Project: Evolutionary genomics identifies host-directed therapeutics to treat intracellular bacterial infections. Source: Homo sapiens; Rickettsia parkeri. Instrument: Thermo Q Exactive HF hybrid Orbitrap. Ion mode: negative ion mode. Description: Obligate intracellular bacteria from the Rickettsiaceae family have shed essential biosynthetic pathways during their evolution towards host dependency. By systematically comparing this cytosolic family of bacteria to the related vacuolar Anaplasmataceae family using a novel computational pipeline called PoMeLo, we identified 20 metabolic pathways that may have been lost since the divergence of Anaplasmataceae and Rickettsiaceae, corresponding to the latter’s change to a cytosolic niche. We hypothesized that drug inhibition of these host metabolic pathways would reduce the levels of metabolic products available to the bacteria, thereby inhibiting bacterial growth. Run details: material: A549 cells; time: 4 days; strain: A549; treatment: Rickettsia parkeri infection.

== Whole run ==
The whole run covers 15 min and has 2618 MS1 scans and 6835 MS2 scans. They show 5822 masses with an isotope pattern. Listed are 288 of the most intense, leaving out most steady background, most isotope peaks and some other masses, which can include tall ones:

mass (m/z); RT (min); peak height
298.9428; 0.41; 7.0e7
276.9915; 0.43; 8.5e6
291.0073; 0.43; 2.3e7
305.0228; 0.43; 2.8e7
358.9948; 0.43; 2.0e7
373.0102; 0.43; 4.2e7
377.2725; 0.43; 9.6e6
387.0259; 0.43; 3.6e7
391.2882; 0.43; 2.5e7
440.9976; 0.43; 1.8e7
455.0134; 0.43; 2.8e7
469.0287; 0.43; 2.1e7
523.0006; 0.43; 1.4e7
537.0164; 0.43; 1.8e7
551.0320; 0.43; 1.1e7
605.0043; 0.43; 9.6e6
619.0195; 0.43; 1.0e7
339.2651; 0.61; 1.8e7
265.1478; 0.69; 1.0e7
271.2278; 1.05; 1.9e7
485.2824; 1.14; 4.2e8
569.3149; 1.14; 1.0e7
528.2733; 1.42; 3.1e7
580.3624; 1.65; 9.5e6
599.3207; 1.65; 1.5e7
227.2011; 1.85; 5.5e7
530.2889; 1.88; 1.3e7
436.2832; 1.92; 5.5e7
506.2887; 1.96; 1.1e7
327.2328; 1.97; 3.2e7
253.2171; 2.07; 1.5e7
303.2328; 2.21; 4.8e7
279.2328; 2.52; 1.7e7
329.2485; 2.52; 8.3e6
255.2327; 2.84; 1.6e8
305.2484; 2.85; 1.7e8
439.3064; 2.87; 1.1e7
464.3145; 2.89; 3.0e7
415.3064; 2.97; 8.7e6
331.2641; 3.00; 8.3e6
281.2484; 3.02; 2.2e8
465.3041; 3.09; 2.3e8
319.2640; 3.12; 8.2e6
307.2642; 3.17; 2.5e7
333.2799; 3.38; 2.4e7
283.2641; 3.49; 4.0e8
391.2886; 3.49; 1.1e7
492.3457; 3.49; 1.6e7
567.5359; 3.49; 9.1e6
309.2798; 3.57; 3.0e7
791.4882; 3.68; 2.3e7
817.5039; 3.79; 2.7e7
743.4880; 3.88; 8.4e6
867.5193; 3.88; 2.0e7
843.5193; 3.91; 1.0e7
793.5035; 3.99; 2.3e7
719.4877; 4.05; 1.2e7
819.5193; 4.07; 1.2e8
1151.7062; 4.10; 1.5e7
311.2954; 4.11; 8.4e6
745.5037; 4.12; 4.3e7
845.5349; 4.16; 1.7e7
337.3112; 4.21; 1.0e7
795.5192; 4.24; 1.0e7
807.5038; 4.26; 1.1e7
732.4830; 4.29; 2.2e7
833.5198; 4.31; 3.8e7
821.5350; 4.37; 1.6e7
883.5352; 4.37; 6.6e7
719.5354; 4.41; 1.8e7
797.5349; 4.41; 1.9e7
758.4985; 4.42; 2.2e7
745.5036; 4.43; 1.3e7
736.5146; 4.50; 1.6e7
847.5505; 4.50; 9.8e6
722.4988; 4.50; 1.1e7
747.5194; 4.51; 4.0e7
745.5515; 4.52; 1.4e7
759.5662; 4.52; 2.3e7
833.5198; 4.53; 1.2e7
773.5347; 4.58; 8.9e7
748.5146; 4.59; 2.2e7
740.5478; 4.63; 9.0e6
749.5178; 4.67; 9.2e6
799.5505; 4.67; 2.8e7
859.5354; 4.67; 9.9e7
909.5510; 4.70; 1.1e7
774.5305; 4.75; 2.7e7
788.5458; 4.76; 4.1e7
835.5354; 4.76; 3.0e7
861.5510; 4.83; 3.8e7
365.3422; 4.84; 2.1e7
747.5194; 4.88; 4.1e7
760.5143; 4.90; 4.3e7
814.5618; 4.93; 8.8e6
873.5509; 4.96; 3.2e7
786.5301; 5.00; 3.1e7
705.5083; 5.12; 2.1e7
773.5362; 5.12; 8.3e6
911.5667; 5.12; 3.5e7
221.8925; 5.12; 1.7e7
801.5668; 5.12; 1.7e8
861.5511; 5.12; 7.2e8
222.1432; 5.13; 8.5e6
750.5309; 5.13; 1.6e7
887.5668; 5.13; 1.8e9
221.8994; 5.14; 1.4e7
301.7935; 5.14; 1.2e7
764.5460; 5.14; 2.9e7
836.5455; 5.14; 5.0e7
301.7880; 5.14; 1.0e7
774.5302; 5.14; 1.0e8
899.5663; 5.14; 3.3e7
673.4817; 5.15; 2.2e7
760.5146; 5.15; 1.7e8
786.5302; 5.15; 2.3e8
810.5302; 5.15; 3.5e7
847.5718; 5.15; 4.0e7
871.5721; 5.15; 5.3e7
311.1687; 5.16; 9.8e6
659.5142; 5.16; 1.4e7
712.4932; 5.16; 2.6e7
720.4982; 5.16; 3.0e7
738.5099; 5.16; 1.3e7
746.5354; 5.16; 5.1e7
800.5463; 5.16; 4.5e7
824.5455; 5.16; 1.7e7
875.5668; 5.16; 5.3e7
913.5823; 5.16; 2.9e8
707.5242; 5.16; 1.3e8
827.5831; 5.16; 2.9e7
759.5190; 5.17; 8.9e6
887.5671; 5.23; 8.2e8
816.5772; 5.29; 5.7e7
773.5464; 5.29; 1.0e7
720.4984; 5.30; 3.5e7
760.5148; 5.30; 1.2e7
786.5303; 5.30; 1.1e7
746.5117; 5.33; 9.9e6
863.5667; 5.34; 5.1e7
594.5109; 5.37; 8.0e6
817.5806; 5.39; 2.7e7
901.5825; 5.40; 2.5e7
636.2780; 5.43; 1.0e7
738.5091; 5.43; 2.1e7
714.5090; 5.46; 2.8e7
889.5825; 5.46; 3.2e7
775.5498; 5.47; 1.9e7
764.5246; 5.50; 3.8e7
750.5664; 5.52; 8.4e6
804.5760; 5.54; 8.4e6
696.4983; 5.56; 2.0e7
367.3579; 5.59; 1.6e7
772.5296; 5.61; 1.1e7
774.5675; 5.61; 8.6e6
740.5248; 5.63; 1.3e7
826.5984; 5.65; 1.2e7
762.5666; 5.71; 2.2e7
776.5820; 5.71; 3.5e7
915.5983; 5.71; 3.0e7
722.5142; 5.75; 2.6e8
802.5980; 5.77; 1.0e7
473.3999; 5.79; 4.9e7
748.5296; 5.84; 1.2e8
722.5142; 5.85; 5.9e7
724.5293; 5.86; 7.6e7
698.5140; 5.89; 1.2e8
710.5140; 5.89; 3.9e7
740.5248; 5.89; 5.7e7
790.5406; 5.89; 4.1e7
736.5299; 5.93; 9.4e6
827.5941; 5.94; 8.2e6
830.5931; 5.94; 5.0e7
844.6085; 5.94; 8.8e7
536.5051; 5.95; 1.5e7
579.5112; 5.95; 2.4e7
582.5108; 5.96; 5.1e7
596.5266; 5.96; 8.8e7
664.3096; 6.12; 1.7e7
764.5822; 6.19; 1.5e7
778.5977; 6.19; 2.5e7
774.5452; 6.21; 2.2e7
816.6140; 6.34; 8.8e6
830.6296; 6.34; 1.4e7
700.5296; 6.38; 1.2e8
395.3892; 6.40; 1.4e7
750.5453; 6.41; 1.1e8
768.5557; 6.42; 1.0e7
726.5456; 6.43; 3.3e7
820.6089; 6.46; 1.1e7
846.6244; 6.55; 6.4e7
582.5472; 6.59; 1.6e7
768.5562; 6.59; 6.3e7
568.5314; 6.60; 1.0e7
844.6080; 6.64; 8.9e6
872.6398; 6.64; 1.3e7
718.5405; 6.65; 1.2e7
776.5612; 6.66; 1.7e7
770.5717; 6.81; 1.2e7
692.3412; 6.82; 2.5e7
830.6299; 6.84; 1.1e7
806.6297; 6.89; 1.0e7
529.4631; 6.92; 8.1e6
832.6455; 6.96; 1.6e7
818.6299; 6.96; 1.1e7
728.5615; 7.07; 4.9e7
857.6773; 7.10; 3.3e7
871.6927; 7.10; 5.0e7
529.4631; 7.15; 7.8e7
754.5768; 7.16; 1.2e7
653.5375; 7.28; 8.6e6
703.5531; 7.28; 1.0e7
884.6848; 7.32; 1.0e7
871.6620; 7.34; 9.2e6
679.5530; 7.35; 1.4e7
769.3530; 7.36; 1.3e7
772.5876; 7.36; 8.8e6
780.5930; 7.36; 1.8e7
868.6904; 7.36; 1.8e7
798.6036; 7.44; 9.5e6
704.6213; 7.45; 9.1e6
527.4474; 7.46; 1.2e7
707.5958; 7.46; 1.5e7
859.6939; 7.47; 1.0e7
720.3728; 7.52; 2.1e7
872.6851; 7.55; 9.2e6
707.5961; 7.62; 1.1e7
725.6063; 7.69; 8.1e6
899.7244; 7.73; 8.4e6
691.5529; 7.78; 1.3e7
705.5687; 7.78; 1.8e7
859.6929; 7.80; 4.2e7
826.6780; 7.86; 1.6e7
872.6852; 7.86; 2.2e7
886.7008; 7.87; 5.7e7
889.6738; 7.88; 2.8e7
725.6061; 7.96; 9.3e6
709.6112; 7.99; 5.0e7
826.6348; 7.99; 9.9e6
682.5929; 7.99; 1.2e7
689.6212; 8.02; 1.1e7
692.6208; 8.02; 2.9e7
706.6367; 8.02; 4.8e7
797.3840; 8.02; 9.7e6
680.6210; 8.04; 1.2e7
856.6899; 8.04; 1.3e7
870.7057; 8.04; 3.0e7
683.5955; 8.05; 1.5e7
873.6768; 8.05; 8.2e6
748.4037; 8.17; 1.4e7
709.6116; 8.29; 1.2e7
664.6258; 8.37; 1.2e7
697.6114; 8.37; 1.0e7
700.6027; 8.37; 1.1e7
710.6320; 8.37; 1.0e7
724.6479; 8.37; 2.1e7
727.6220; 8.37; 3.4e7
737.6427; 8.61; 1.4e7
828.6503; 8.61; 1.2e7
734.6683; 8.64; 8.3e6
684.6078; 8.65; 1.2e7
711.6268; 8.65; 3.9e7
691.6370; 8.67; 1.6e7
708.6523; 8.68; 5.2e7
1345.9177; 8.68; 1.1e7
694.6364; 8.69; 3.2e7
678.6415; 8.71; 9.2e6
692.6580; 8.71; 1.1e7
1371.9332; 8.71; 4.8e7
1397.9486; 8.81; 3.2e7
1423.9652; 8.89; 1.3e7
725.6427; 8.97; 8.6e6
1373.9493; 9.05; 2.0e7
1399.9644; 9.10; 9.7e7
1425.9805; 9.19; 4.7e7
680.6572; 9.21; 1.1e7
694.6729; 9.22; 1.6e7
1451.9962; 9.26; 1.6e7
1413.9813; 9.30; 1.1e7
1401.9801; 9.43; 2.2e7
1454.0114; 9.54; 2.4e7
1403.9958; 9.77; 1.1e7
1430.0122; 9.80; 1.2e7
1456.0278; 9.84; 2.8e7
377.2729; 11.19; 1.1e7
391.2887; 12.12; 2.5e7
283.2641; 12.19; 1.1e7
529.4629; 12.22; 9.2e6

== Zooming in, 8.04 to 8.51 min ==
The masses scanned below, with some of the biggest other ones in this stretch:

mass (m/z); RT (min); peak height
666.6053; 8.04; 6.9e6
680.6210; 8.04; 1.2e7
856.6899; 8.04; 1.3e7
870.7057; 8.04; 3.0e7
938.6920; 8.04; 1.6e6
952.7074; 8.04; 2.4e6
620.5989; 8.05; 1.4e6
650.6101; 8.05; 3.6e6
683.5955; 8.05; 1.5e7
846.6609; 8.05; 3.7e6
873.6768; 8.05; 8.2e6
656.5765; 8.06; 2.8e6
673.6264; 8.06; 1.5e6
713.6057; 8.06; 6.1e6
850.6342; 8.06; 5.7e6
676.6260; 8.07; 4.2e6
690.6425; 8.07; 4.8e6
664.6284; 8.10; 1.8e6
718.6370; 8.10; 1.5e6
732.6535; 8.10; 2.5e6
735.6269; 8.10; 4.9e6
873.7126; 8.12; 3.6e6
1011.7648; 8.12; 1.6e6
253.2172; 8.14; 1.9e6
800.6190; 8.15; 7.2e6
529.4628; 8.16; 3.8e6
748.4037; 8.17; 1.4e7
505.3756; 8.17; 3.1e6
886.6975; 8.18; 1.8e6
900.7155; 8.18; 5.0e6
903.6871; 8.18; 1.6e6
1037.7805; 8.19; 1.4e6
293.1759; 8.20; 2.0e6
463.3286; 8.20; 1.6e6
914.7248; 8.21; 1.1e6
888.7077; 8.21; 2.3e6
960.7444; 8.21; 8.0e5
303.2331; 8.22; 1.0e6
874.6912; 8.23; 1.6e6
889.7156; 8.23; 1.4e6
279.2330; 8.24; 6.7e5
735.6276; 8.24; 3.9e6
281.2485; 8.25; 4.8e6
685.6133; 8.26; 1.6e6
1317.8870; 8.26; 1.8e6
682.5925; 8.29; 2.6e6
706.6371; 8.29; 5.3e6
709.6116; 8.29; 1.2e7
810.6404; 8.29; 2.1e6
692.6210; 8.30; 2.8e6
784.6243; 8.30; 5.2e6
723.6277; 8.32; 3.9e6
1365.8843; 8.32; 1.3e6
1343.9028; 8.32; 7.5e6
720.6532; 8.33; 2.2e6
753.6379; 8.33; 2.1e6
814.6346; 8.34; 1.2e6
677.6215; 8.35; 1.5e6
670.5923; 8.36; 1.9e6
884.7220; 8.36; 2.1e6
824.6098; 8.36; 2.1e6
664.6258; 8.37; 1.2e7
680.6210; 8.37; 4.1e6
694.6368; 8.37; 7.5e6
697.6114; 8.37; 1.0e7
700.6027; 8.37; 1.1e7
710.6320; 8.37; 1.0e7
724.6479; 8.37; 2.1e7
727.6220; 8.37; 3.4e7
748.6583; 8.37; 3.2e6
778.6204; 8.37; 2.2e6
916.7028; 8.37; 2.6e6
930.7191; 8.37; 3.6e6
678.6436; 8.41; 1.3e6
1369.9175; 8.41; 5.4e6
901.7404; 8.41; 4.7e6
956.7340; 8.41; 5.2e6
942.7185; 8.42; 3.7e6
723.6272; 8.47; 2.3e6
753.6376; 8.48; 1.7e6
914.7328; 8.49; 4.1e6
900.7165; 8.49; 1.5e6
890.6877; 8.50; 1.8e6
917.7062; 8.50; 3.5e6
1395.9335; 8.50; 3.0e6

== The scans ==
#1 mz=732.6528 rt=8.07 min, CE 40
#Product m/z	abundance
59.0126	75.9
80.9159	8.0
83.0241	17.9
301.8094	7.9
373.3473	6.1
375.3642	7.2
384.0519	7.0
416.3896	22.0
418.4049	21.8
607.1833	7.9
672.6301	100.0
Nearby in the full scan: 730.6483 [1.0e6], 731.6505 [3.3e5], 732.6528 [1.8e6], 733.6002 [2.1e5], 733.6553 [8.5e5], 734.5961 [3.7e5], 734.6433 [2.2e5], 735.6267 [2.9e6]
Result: Best ion formula, uncertain: C46H86NO5-.
Peaks:
  373.3473 = C26H45O-
  416.3896 = C28H50NO-
  418.4049 = C28H52NO-
  672.6301 = C44H82NO3-

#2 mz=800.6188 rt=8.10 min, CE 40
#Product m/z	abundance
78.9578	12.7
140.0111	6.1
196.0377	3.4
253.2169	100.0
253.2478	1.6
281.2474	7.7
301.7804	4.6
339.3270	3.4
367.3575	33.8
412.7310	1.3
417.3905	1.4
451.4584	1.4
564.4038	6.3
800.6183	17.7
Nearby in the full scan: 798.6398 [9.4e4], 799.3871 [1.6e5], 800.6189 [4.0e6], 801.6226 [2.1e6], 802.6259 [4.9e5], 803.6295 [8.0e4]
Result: Level 3: PE 16:1_24:0 | C45H88NO8P | [M-H]-.
Peaks:
  140.0111 = C2H7NO4P-
  253.2169 = C16H29O2-
  281.2474 = C18H33O2-
  367.3575 = C24H47O2-
  564.4038 = C29H59NO7P-
  800.6183 = precursor

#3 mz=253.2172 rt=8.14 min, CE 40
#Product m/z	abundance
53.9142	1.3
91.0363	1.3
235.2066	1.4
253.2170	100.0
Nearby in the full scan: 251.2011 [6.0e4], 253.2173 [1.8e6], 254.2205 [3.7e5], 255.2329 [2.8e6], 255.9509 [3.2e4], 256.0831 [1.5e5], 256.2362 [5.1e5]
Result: Best ion formula, uncertain: C16H29O2-. A better scan would help confirm this.

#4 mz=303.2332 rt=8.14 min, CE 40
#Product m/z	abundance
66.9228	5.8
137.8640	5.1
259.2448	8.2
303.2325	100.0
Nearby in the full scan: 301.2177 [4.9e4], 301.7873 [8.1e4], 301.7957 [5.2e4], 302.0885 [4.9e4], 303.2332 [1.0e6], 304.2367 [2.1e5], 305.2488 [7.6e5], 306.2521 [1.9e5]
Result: The ion is C20H31O2-. A better scan would help confirm this.

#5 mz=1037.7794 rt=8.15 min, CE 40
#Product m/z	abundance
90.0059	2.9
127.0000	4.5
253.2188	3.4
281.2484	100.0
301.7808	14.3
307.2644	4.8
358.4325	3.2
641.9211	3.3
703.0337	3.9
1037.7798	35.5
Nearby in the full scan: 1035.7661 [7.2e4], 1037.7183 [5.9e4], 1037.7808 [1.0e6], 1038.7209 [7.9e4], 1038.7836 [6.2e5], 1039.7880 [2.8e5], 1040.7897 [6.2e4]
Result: Best ion formula, uncertain: C60H110O11P-. A better scan would help confirm this.
Peaks:
  281.2484 = C18H33O2-
  307.2644 = C20H35O2-
  1037.7798 = precursor
Structure candidates for C60H111O11P [M-H]-, most likely first:
  CCCCCCCCC=CCCCCCCCC(=O)OCC(O)COP(=O)(O)OCC(COC(=O)CCCCCCCC=CCCCCCCCC)OC(=O)CCCCCCCC=CCCCCCCCC, p=0.07
  CCCCCC=CCC=CCCCCCCCCCC(=O)OC(COC(=O)CCCCCCCC=CCCCCCCCC)COP(=O)(O)OCC(CO)OC(=O)CCCCCCCCCCCCCCC, p=0.06
  CCCCCCCCC=CCCCCCCCC(=O)OCC(COP(=O)(O)OCC(CO)OC(=O)CCCCCCCC=CCCCCCCCC)OC(=O)CCCCCCCC=CCCCCCCCC, p=0.06
  CCCCCC=CCC=CCCCCCCCCCC(=O)OCC(COP(=O)(O)OCC(CO)OC(=O)CCCCCCCCCCCCCCC)OC(=O)CCCCCCCC=CCCCCCCCC, p=0.05
  not listed, p=0.76

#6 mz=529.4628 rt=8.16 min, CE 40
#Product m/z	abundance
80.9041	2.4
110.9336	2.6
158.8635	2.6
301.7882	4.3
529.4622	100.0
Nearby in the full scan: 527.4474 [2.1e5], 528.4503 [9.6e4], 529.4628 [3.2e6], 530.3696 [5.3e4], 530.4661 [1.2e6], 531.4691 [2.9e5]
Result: Best ion formula, uncertain: C35H61O3-. A better scan would help confirm this.

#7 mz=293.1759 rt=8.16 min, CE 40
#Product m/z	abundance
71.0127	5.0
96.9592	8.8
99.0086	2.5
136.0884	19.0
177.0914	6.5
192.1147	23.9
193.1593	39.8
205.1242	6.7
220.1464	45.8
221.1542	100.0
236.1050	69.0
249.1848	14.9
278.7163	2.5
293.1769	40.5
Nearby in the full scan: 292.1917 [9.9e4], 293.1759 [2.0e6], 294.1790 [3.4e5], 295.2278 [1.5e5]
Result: Level 4: C17H25O4-.
Peaks:
  136.0884 = C9H12O-•
  177.0914 = C11H13O2-
  192.1147 = C12H16O2-•
  193.1593 = C13H21O-
  220.1464 = C14H20O2-•
  221.1542 = C14H21O2-
  236.1050 = C13H16O4-•
  249.1848 = C16H25O2-
  293.1769 = precursor

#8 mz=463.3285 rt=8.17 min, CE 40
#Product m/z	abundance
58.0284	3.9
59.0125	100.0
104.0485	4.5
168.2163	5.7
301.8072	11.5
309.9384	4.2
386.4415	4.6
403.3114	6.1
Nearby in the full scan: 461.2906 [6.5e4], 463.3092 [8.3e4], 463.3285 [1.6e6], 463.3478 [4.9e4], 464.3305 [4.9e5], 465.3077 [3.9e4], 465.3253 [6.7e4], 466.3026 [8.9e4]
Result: Best ion formula, uncertain: C24H47O8-. A better scan would help confirm this.

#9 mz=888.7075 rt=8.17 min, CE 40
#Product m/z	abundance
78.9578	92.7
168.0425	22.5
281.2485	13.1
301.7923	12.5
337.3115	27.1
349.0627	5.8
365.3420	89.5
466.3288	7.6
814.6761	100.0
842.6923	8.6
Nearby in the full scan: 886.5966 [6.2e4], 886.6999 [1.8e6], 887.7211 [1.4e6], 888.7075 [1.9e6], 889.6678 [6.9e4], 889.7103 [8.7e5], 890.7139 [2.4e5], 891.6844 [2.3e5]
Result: Best ion formula, uncertain: C50H99NO9P-.

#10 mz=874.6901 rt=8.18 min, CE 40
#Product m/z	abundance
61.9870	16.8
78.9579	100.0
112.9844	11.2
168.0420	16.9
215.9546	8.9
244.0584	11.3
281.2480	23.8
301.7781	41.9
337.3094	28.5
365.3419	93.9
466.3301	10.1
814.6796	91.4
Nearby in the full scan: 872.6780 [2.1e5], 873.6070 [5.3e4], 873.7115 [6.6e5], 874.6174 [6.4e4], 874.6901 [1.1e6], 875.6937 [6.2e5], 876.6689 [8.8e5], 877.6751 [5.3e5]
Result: The ion is C49H97NO9P-. Class: Glycerophospholipids. A better scan would help confirm this.
Peaks:
  168.0420 = C4H11NO4P-
  215.9546 = C2H3NO9P-
  244.0584 = C6H15NO7P-
  281.2480 = C18H33O2-
  365.3419 = C24H45O2-
  466.3301 = C23H49NO6P-

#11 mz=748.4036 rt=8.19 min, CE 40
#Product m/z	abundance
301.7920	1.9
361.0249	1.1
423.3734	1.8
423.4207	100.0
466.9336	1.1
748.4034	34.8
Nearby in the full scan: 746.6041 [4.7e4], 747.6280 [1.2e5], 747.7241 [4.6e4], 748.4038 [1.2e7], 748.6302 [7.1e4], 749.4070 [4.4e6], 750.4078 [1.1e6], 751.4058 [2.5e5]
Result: Formula candidates: C38H58N3O12- 0.33. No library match.

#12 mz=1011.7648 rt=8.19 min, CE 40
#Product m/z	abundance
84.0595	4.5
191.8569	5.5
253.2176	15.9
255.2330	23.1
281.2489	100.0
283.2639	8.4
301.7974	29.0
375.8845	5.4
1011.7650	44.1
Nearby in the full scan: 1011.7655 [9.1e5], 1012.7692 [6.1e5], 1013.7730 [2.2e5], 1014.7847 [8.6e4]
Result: Ion C58H108O11P-, likely [M-H]- of C58H109O11P; structure open.
Peaks:
  253.2176 = C16H29O2-
  255.2330 = C16H31O2-
  281.2489 = C18H33O2-
  283.2639 = C18H35O2-
  1011.7650 = precursor
Structure candidates for C58H109O11P [M-H]-, most likely first:
  CCCCCCCCC=CCCCCCCCC(=O)OCC(COP(=O)(O)OCC(CO)OC(=O)CCCCCCCCCCCCCCC)OC(=O)CCCCCCCC=CCCCCCCCC, p=0.14
  CCCCCCC=CCCCCCCCC(=O)OCC(COP(=O)(O)OCC(CO)OC(=O)CCCCCCCCCCCCCCCCC)OC(=O)CCCCCCCC=CCCCCCCCC, p=0.09
  CCCCCCCCC=CCCCCCCCC(=O)OCC(COP(=O)(O)OCC(O)COC(=O)CCCCCCCCCCCCCCC)OC(=O)CCCCCCCC=CCCCCCCCC, p=0.06
  not listed, p=0.71

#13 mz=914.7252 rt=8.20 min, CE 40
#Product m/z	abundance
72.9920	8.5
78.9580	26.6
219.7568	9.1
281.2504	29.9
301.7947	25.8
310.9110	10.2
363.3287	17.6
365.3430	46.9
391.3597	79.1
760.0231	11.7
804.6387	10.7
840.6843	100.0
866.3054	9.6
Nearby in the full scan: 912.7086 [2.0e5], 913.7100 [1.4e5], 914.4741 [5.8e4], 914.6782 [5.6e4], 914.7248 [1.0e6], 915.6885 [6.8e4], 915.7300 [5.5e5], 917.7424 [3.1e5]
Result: No formula scored well. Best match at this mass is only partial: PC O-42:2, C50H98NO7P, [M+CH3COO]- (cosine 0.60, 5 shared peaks).

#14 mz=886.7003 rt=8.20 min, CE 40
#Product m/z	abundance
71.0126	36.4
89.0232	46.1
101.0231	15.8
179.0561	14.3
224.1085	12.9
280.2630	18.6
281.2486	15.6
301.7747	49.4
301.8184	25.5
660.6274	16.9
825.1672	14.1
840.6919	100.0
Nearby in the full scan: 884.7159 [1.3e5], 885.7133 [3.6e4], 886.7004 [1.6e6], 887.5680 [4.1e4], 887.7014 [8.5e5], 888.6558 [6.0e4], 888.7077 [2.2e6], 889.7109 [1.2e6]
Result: Best ion formula, uncertain: C50H96NO11-.

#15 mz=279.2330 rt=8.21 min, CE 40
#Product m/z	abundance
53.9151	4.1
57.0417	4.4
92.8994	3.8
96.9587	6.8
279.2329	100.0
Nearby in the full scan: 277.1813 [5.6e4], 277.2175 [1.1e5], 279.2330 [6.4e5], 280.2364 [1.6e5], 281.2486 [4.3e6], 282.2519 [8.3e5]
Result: Best ion formula, uncertain: C18H31O2-. A better scan would help confirm this.

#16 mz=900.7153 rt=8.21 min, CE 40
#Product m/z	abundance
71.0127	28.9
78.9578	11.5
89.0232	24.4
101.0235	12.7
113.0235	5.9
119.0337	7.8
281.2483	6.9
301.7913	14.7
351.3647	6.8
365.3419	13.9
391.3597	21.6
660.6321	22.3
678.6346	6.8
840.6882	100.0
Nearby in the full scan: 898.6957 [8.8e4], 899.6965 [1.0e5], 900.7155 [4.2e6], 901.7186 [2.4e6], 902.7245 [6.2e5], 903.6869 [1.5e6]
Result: Elutes with scan 14, and the two masses fit one molecule, C49H95NO9, as [M+HCOO]- there and [M+CH3COO]- here. The ion is then C51H98NO11-.

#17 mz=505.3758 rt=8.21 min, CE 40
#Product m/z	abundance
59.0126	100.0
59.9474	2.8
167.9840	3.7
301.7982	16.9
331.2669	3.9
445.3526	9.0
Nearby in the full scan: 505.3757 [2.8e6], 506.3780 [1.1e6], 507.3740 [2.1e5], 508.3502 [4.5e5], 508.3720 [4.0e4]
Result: Best ion formula, uncertain: C27H53O8-. A better scan would help confirm this.

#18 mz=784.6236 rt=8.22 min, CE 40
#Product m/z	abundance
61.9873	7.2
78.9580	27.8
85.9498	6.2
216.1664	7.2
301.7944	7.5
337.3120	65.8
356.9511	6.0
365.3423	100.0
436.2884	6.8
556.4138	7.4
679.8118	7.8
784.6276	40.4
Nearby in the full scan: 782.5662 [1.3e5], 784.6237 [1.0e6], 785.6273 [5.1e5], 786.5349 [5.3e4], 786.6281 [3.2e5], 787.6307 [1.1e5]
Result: Ion C45H87NO7P-, likely [M-H]- of C45H88NO7P; structure open. A better scan would help confirm this.
Peaks:
  78.9580 = O3P-
  365.3423 = C24H45O2-
  556.4138 = C31H59NO5P-
  784.6276 = precursor

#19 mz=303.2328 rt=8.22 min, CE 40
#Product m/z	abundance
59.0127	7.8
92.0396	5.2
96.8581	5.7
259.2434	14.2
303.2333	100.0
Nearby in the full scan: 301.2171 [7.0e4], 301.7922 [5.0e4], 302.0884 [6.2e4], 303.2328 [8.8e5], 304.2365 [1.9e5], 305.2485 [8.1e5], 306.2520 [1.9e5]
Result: Best ion formula, uncertain: C20H31O2-.

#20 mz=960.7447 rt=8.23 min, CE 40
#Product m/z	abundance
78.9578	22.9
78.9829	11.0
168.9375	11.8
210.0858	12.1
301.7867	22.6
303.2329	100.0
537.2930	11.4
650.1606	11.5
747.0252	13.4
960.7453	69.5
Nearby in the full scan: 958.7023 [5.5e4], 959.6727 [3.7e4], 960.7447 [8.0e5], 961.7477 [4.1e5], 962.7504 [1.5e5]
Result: Ion C57H103NO8P-, likely [M-H]- of C57H104NO8P; structure open.
Peaks:
  303.2329 = C20H31O2-
  960.7453 = precursor
Structure candidates for C57H104NO8P [M-H]-, most likely first:
  CCC=CCC=CCC=CCC=CCCCCCCC(=O)OC(COC=CCCCCCCCCCCCCCC)COP(=O)(O)OCCNC(=O)CCCCCCCCCCCCCCC, p=0.09
  CCCCCC=CCC=CCC=CCC=CCCCC(=O)OC(COC=CCCCCCCCCCCCC)COP(=O)(O)OCCNC(=O)CCCCCCCCCCCCCCCCC, p=0.08
  CCCCCC=CCC=CCC=CCC=CCCCC(=O)OC(COC=CCCCCCCCCCCCCCCCCCCCC)COP(=O)(O)OCCNC(=O)CCCCCCCCC, p=0.07
  CCCCCC=CCC=CCC=CCC=CCCCC(=O)OC(COC=CCCCCCCCCCCCCCCCC)COP(=O)(O)OCCNC(=O)CCCCCCCCCCCCC, p=0.06
  CCC=CCC=CCC=CCC=CCCCCCCC(=O)OC(COC=CCCCCCCCCCCCCCCCCCCCCCC)COP(=O)(O)OCCNC(=O)CCCCCCC, p=0.06
  not listed, p=0.64

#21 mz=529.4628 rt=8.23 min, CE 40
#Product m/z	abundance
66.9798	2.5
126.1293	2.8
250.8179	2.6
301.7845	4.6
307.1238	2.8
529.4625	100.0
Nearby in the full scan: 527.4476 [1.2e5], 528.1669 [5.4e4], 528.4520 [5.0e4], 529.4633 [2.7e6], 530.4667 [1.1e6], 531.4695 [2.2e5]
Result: Best ion formula, uncertain: C35H61O3-. A better scan would help confirm this.

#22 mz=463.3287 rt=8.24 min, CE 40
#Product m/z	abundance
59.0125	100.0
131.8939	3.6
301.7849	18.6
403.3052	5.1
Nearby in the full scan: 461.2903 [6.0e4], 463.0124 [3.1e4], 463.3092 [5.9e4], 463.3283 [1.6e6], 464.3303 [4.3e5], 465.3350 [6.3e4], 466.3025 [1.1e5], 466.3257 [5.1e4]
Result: Best ion formula, uncertain: C24H47O8-. A better scan would help confirm this.

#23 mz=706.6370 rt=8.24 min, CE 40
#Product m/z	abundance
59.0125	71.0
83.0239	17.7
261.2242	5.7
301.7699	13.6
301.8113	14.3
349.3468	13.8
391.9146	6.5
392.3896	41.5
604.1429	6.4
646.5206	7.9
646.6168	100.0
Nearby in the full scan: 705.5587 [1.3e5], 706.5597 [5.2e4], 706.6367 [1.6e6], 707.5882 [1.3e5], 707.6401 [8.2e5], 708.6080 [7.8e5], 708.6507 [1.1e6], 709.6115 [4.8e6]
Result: Best ion formula, uncertain: C44H84NO5-. This ion alone may not settle the call.

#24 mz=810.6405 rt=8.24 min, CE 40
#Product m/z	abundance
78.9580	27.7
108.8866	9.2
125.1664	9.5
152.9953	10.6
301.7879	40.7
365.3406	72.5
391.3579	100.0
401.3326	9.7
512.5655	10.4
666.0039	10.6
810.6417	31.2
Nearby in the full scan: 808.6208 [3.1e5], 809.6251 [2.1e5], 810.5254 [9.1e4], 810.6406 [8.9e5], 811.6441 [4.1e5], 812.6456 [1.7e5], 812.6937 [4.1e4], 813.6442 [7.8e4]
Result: Ion C47H89NO7P-, likely [M-H]- of C47H90NO7P; structure open. Class: Glycerophospholipids. A better scan would help confirm this.
Peaks:
  78.9580 = O3P-
  152.9953 = C3H6O5P-
  391.3579 = C26H47O2-
  810.6417 = precursor

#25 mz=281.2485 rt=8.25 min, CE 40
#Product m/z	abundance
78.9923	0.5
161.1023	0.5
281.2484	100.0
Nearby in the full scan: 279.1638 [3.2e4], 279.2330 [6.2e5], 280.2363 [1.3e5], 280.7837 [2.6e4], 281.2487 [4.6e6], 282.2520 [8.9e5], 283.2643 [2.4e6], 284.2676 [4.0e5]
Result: Best ion formula, uncertain: C18H33O2-. A better scan would help confirm this.

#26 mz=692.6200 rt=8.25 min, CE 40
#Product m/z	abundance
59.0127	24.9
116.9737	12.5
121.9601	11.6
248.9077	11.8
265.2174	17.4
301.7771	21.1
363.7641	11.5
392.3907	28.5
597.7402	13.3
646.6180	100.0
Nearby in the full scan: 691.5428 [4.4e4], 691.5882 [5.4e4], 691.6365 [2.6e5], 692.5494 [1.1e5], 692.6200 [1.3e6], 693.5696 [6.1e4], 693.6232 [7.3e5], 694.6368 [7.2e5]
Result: Comes out with scan 23, and the two masses fit one molecule, C42H81NO3, as [M+CH3COO]- there and [M+HCOO]- here. That would make the ion C43H82NO5-.

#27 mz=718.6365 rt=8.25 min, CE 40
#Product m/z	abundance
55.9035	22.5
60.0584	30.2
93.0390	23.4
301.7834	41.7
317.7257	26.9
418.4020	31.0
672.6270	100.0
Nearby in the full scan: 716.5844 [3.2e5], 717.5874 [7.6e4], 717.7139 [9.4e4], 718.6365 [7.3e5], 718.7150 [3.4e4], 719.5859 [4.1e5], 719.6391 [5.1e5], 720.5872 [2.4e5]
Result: Elutes with scan 1, and together they fit one molecule, C44H83NO3, as [M+CH3COO]- there and [M+HCOO]- here. That would make the ion C45H84NO5-.

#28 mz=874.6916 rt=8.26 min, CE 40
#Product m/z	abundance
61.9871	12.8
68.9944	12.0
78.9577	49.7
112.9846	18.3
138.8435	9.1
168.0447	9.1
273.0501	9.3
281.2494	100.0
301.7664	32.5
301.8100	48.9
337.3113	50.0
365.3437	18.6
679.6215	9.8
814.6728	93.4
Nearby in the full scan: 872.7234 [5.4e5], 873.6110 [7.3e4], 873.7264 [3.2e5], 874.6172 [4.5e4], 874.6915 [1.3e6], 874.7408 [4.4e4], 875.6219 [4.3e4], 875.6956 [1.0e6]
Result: The ion is C49H97NO9P-.

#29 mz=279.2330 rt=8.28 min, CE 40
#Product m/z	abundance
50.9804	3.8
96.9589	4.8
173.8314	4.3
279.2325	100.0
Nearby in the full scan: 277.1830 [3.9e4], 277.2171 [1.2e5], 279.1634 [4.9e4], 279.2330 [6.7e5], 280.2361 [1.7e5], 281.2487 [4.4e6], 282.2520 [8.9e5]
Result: Best ion formula, uncertain: C18H31O2-. A better scan would help confirm this.

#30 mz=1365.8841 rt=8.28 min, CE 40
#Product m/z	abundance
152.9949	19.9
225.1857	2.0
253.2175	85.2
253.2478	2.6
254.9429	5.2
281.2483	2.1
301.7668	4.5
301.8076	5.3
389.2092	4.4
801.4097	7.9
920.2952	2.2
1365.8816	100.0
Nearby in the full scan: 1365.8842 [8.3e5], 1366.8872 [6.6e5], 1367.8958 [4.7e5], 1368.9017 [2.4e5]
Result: Tentatively the lipid CL 64:4 (C73H134O17P2, [M+Na-2H]-). This ion alone may not settle the call.
Peaks:
  253.2175 = C16H29O2-
  254.9429 = C3H6NaO8P2-
  1365.8816 = precursor

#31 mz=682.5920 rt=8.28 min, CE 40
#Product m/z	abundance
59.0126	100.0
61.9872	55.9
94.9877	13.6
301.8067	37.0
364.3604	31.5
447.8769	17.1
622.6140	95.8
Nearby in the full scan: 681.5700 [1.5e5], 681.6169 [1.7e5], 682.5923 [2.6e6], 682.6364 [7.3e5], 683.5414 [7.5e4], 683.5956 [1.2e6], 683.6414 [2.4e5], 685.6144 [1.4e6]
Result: Elutes with scan 23, and together they fit one molecule, C42H81NO3, as [M+CH3COO]- there and [M+Cl]- here. Without that clue: Likely inorganic or metal-containing ion. A better scan would help confirm this.

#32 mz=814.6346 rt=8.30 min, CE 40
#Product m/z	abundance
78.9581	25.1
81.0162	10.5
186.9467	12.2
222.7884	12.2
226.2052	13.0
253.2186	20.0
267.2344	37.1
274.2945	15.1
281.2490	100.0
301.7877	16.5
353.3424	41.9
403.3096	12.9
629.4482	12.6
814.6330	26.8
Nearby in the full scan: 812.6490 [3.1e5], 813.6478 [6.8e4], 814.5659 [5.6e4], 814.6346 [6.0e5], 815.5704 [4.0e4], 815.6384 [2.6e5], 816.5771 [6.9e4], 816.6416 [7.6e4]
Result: Ion C46H89NO8P-, likely [M-H]- of C46H90NO8P; structure open. Class: Glycerophospholipids. A better scan would help confirm this.
Peaks:
  78.9581 = O3P-
  281.2490 = C18H33O2-
  353.3424 = C23H45O2-
  403.3096 = C25H41NO3-•
  814.6330 = precursor

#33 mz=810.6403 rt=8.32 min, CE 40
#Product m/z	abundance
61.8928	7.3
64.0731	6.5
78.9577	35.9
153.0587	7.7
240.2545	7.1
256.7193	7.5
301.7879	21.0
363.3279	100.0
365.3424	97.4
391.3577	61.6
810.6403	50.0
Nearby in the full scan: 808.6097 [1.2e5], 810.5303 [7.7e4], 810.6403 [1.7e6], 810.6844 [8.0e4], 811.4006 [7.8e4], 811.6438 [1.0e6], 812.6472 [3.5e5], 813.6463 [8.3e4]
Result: Best ion formula, uncertain: C47H89NO7P-.
Peaks:
  365.3424 = C24H45O2-
  391.3577 = C26H47O2-
  810.6403 = precursor

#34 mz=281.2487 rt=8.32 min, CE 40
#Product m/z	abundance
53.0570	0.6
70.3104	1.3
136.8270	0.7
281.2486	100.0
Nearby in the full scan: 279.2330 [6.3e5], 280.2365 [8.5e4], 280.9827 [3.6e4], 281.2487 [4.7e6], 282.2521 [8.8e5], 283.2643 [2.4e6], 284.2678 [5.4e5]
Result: Best ion formula, uncertain: C18H33O2-. A better scan would help confirm this.

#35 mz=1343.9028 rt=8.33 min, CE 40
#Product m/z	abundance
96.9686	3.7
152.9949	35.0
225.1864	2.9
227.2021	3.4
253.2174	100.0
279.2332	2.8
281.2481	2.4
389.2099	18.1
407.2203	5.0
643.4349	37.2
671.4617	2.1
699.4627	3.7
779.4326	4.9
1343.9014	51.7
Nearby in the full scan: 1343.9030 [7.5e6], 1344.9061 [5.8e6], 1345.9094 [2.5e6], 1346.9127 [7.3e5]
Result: Appears at about the same time as scan 30, and the two masses fit one molecule, C73H134O17P2, as [M+Na-2H]- there and [M-H]- here. The ion is then C73H133O17P2-.
Peaks:
  152.9949 = C3H6O5P-
  253.2174 = C16H29O2-
  389.2099 = C19H34O6P-
  407.2203 = C19H36O7P-
  1343.9014 = precursor

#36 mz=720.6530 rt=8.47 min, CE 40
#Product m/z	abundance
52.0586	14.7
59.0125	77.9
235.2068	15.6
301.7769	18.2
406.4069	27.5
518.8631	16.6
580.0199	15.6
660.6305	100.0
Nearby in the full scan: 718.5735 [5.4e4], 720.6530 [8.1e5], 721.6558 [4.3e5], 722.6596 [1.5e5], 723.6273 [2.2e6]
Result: The ion is C45H86NO5-.

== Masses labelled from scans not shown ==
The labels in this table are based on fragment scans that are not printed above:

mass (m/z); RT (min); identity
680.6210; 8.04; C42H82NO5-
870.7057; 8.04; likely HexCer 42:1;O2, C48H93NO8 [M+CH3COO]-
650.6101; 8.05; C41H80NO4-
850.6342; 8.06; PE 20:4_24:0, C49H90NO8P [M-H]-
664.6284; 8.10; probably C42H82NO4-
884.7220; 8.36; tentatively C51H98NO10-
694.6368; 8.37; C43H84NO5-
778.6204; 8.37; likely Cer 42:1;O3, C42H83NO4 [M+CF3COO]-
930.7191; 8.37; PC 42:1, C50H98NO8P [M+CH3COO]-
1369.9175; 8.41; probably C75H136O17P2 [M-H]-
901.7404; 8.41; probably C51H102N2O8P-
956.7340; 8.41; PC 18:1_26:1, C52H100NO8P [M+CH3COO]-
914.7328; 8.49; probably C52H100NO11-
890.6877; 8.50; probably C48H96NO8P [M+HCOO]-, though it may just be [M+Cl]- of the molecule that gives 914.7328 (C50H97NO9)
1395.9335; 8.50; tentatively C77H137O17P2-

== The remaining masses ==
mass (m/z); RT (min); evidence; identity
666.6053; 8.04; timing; probably [M+HCOO]- of the molecule that gives 680.6210 (C40H79NO3)
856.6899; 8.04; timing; probably [M+HCOO]- of the molecule that gives 870.7057 (likely HexCer 42:1;O2)
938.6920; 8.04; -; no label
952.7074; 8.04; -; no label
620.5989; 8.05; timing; probably [M-H]- of the molecule that gives 680.6210 (C40H79NO3)
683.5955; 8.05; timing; probably [M+NO3]- of the molecule that gives 680.6210 (C40H79NO3)
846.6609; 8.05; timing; probably [M+Cl]- of the molecule that gives 870.7057 (likely HexCer 42:1;O2)
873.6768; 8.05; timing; probably [M+NO3]- of the molecule that gives 870.7057 (likely HexCer 42:1;O2)
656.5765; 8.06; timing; probably [M+Cl]- of the molecule that gives 680.6210 (C40H79NO3)
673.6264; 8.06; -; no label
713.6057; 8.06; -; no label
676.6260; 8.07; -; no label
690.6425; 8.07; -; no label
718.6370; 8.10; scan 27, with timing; probably [M+HCOO]- of the molecule that gives 732.6535 (tentatively C44H83NO3)
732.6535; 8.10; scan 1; tentatively C46H86NO5-, which with 718.6370 and 735.6269 fits [M+CH3COO]- of C44H83NO3
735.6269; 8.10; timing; probably [M+NO3]- of the molecule that gives 732.6535 (tentatively C44H83NO3)
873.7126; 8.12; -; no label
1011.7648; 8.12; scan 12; probably C58H109O11P [M-H]-
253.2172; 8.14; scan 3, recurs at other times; tentatively C16H29O2- (perhaps background, or a peak's tail)
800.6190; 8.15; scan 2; PE 16:1_24:0, C45H88NO8P [M-H]-
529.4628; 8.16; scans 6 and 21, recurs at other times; tentatively C35H61O3- (perhaps background, or a peak's tail)
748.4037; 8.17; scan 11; no label
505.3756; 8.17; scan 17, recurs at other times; tentatively C27H53O8- (perhaps background, or a peak's tail)
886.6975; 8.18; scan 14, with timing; probably [M+HCOO]- of the molecule that gives 900.7155 (C49H95NO9)
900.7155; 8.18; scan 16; probably C51H98NO11-, which with 886.6975 and 903.6871 fits [M+CH3COO]- of C49H95NO9
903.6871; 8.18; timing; probably [M+NO3]- of the molecule that gives 900.7155 (C49H95NO9)
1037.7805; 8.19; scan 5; tentatively C60H110O11P-
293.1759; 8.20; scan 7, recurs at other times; C17H25O4- (perhaps background, or a peak's tail)
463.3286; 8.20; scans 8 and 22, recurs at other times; tentatively C24H47O8- (perhaps background, or a peak's tail)
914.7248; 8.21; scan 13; no label
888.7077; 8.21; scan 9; tentatively C50H99NO9P-
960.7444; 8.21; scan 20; probably C57H104NO8P [M-H]-
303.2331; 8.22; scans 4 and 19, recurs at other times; probably C20H31O2- (perhaps background, or a peak's tail)
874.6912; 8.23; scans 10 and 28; probably C49H97NO9P-
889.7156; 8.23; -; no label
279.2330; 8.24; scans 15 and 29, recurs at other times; tentatively C18H31O2- (perhaps background, or a peak's tail)
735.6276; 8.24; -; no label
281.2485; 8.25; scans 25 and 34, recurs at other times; tentatively C18H33O2- (perhaps background, or a peak's tail)
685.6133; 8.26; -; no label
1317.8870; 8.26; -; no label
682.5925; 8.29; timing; probably [M+Cl]- of the molecule that gives 706.6371 (tentatively C42H81NO3)
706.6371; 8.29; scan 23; tentatively C44H84NO5-, which with 692.6210, 682.5925 and 709.6116 fits [M+CH3COO]- of C42H81NO3
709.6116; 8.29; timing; probably [M+NO3]- of the molecule that gives 706.6371 (tentatively C42H81NO3)
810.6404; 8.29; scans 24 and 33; probably C47H90NO7P [M-H]-
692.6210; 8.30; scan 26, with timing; probably [M+HCOO]- of the molecule that gives 706.6371 (tentatively C42H81NO3)
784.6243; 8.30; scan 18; probably C45H88NO7P [M-H]-
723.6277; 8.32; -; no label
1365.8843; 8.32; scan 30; tentatively CL 64:4, C73H134O17P2 [M+Na-2H]-
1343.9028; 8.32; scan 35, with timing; probably [M-H]- of the molecule that gives 1365.8843 (tentatively CL 64:4)
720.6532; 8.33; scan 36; probably C45H86NO5-
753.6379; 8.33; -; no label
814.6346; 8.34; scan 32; probably C46H90NO8P [M-H]-
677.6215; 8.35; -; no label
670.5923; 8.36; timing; probably [M+Cl]- of the molecule that gives 694.6368 (C41H81NO3)
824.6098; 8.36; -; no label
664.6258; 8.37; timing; probably [M-H]- of the molecule that gives 778.6204 (likely Cer 42:1;O3)
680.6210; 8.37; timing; probably [M+HCOO]- of the molecule that gives 694.6368 (C41H81NO3)
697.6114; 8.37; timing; probably [M+NO3]- of the molecule that gives 694.6368 (C41H81NO3)
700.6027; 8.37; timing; probably [M+Cl]- of the molecule that gives 778.6204 (likely Cer 42:1;O3)
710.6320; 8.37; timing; probably [M+HCOO]- of the molecule that gives 778.6204 (likely Cer 42:1;O3)
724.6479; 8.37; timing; probably [M+CH3COO]- of the molecule that gives 778.6204 (likely Cer 42:1;O3)
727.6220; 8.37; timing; probably [M+NO3]- of the molecule that gives 778.6204 (likely Cer 42:1;O3)
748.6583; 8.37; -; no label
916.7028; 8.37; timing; probably [M+HCOO]- of the molecule that gives 930.7191 (PC 42:1)
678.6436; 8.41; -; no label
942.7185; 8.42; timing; probably [M+HCOO]- of the molecule that gives 956.7340 (PC 18:1_26:1)
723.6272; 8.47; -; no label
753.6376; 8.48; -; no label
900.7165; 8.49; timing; probably [M+HCOO]- of the molecule that gives 914.7328 (C50H97NO9)
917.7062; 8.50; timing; probably [M+NO3]- of the molecule that gives 914.7328 (C50H97NO9)

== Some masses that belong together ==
- At 8.04 min, 4 masses probably come from one molecule, likely HexCer 42:1;O2 (C48H93NO8): 870.7057 [M+CH3COO]-, 856.6899 [M+HCOO]-, 846.6609 [M+Cl]- and 873.6768 [M+NO3]-.
- At 8.04 min, 5 masses probably come from one molecule, C40H79NO3: 680.6210 [M+CH3COO]-, 620.5989 [M-H]-, 666.6053 [M+HCOO]-, 656.5765 [M+Cl]- and 683.5955 [M+NO3]-.
- At 8.10 min, 3 masses probably come from one molecule, C44H83NO3: 732.6535 [M+CH3COO]-, 718.6370 [M+HCOO]- and 735.6269 [M+NO3]-.
- At 8.18 min, 3 masses probably come from one molecule, C49H95NO9: 900.7155 [M+CH3COO]-, 886.6975 [M+HCOO]- and 903.6871 [M+NO3]-.
- At 8.29 min, 4 masses probably come from one molecule, C42H81NO3: 706.6371 [M+CH3COO]-, 692.6210 [M+HCOO]-, 682.5925 [M+Cl]- and 709.6116 [M+NO3]-.
- At 8.32 min, 2 masses probably come from one molecule, tentatively CL 64:4 (C73H134O17P2): 1365.8843 [M+Na-2H]- and 1343.9028 [M-H]-.
- At 8.37 min, 2 masses probably come from one molecule, PC 42:1 (C50H98NO8P): 930.7191 [M+CH3COO]- and 916.7028 [M+HCOO]-.
- At 8.37 min, 6 masses probably come from one molecule, likely Cer 42:1;O3 (C42H83NO4): 778.6204 [M+CF3COO]-, 664.6258 [M-H]-, 710.6320 [M+HCOO]-, 724.6479 [M+CH3COO]-, 700.6027 [M+Cl]- and 727.6220 [M+NO3]-.
- At 8.37 min, 4 masses probably come from one molecule, C41H81NO3: 694.6368 [M+CH3COO]-, 680.6210 [M+HCOO]-, 670.5923 [M+Cl]- and 697.6114 [M+NO3]-.
- At 8.41 min, 2 masses probably come from one molecule, PC 18:1_26:1 (C52H100NO8P): 956.7340 [M+CH3COO]- and 942.7185 [M+HCOO]-.
- At 8.49 min, 3 masses probably come from one molecule, C50H97NO9: 914.7328 [M+CH3COO]-, 900.7165 [M+HCOO]- and 917.7062 [M+NO3]-.